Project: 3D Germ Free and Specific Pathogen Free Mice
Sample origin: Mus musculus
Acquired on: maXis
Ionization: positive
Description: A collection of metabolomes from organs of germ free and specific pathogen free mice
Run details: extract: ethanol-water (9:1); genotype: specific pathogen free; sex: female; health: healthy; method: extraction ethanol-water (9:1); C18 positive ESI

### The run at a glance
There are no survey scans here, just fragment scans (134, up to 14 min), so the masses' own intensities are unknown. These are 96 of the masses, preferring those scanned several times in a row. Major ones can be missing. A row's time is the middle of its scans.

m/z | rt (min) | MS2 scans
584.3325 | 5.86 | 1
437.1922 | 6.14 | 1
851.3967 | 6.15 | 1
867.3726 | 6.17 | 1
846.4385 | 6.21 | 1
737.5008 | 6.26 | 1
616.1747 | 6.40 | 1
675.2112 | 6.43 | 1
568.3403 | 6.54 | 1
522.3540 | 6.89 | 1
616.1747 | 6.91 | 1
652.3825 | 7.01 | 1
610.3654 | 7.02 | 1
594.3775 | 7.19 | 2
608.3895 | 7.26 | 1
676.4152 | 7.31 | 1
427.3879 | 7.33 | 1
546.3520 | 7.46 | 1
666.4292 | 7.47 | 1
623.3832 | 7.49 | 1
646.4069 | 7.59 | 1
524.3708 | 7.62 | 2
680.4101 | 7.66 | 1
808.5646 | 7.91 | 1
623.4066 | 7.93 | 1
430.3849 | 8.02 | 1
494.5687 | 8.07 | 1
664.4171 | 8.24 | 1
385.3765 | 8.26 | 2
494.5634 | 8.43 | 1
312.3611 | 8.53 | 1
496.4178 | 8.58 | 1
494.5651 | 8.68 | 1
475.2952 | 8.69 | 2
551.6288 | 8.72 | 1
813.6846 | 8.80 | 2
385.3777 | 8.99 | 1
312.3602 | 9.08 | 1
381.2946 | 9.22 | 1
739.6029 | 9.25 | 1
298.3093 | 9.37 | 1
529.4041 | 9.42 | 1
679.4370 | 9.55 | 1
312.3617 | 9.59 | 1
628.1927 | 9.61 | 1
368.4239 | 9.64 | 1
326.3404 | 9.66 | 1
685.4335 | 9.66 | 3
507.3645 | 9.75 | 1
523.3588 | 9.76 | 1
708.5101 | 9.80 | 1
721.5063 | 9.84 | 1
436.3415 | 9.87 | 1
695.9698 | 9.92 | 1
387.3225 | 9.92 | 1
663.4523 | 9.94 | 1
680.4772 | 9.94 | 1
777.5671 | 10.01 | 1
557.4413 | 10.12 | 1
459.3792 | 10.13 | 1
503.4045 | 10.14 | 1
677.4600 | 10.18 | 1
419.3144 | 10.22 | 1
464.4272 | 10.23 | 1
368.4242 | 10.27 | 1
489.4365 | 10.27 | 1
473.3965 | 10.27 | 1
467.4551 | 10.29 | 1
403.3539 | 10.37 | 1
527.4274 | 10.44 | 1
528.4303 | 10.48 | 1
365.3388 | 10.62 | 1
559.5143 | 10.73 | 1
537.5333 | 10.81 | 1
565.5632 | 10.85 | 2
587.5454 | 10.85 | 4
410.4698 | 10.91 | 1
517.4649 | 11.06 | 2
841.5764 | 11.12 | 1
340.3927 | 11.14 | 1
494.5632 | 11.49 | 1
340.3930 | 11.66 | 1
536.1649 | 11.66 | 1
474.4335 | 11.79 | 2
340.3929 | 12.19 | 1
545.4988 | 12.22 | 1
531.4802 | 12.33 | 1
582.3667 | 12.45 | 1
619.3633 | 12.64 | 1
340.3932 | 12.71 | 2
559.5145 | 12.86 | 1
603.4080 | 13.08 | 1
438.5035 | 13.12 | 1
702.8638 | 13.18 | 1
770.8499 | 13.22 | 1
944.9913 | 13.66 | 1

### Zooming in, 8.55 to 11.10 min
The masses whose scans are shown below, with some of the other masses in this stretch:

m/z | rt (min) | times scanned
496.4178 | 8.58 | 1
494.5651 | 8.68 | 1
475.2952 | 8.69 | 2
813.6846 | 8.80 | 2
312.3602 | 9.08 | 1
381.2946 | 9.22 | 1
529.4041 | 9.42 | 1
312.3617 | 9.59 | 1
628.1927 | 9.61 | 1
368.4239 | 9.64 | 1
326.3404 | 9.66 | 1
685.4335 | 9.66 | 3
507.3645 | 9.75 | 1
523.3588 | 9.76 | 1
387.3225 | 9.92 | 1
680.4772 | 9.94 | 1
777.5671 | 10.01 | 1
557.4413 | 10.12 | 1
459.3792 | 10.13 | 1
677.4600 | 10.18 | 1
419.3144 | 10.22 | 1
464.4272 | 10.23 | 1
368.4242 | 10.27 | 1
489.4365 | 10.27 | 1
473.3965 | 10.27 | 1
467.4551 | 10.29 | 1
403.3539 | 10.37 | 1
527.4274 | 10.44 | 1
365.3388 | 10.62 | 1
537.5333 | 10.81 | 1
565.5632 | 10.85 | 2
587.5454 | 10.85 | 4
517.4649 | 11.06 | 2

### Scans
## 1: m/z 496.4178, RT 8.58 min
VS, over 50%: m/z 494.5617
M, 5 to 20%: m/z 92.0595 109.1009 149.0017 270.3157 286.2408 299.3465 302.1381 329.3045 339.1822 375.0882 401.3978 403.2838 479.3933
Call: Losses from the precursor: NH3 to 479.3933. Low-mass fragments fit 109.1009 C8H13+. No formula scored well. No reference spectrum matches.

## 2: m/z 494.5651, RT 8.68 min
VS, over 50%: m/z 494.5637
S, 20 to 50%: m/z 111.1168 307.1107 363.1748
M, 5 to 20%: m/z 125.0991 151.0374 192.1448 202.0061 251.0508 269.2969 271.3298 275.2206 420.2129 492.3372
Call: Tentative composition C34H72N+. Much of the strong signal is not assigned to this ion.

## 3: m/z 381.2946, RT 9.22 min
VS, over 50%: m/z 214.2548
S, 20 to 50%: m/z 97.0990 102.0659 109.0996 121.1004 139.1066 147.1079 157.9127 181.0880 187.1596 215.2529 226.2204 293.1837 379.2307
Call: Low-mass fragments fit 121.1004 C9H13+, 102.0659 C3H8N3O+. No formula scored well. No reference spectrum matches.

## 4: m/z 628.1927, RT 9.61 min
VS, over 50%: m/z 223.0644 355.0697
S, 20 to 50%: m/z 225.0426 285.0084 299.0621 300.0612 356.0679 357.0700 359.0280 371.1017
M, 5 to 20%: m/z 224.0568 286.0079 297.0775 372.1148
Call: Reads as siloxane background ion.

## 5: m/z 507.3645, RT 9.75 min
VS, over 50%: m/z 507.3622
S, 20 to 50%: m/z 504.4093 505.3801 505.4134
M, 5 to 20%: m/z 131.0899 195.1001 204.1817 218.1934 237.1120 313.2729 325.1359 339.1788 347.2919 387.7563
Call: Tentative composition C28H52NaO6+. The call may need more than this one scan.

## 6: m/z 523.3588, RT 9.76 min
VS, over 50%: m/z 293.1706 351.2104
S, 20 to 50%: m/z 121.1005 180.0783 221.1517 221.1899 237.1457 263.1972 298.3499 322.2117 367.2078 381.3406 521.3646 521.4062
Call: Low-mass fragments fit 121.1005 C9H13+. No formula scored well. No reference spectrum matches.

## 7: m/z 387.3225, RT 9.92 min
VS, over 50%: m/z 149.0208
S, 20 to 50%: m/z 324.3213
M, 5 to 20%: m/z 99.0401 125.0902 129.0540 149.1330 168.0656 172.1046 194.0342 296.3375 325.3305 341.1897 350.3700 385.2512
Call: Low-mass fragments fit 149.1330 C11H17+. No formula scored well. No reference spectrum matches.

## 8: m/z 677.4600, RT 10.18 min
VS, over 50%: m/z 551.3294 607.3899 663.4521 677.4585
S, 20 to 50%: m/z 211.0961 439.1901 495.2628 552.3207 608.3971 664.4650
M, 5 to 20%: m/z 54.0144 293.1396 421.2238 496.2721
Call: No formula scored well. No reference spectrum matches.

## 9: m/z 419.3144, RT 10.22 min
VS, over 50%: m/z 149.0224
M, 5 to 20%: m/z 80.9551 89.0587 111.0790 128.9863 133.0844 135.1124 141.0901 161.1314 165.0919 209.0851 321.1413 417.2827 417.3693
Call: Tentative composition C26H43O4+. Likely class: Benzene and substituted derivatives.
Peak assignments:
m/z 165.0919 C10H13O2+
m/z 149.0224 C8H5O3+
m/z 141.0901 C8H13O2+

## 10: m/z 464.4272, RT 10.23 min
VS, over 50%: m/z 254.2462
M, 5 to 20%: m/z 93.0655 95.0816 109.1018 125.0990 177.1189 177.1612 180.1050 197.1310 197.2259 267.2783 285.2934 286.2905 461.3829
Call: Low-mass fragments fit 109.1018 C8H13+. No formula scored well. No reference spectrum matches.

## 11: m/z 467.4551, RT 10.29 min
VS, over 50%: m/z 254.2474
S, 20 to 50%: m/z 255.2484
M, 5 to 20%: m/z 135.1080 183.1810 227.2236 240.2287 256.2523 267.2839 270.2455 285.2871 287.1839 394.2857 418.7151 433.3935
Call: Tentative composition C29H59N2O2+.
Peak assignments:
m/z 254.2474 C16H32NO+

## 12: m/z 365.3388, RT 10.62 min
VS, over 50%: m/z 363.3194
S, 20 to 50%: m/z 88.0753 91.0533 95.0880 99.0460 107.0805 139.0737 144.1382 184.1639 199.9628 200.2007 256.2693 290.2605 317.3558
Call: Low-mass fragments fit 107.0805 C3H11N2O2+, 88.0753 C4H10NO+. No formula scored well. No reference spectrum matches.

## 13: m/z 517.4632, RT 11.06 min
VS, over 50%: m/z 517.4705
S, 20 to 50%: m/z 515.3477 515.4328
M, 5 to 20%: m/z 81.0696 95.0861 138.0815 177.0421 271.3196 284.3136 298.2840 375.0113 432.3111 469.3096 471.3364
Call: Low-mass fragments fit 95.0861 C7H11+, 81.0696 C6H9+. No formula scored well. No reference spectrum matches.

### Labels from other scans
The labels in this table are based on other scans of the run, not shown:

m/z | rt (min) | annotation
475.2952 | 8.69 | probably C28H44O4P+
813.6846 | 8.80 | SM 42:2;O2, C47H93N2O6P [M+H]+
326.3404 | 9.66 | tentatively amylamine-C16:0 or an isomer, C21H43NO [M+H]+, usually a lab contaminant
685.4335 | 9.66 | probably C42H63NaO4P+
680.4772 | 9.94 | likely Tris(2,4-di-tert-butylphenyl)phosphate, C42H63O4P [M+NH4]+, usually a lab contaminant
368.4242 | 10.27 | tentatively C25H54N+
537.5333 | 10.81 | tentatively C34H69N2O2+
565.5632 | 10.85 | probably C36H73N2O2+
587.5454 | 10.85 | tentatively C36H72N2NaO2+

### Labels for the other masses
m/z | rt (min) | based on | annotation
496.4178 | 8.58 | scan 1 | unknown
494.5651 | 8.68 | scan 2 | tentatively C34H72N+ (the spectrum may be mixed)
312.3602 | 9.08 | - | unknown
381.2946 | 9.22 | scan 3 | unknown
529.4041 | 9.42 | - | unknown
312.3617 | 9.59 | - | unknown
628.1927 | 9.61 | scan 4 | probably a siloxane background ion
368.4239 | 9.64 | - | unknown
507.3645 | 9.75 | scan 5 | tentatively C28H52NaO6+
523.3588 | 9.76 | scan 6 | unknown
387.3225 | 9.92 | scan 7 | unknown
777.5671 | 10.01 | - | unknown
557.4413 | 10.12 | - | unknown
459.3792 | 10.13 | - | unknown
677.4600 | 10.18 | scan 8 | unknown
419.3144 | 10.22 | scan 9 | tentatively C26H43O4+
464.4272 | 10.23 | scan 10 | unknown
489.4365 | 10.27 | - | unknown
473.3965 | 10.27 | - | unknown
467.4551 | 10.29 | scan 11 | tentatively C29H59N2O2+
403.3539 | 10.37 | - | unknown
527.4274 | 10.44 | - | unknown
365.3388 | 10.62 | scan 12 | unknown
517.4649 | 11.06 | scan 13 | unknown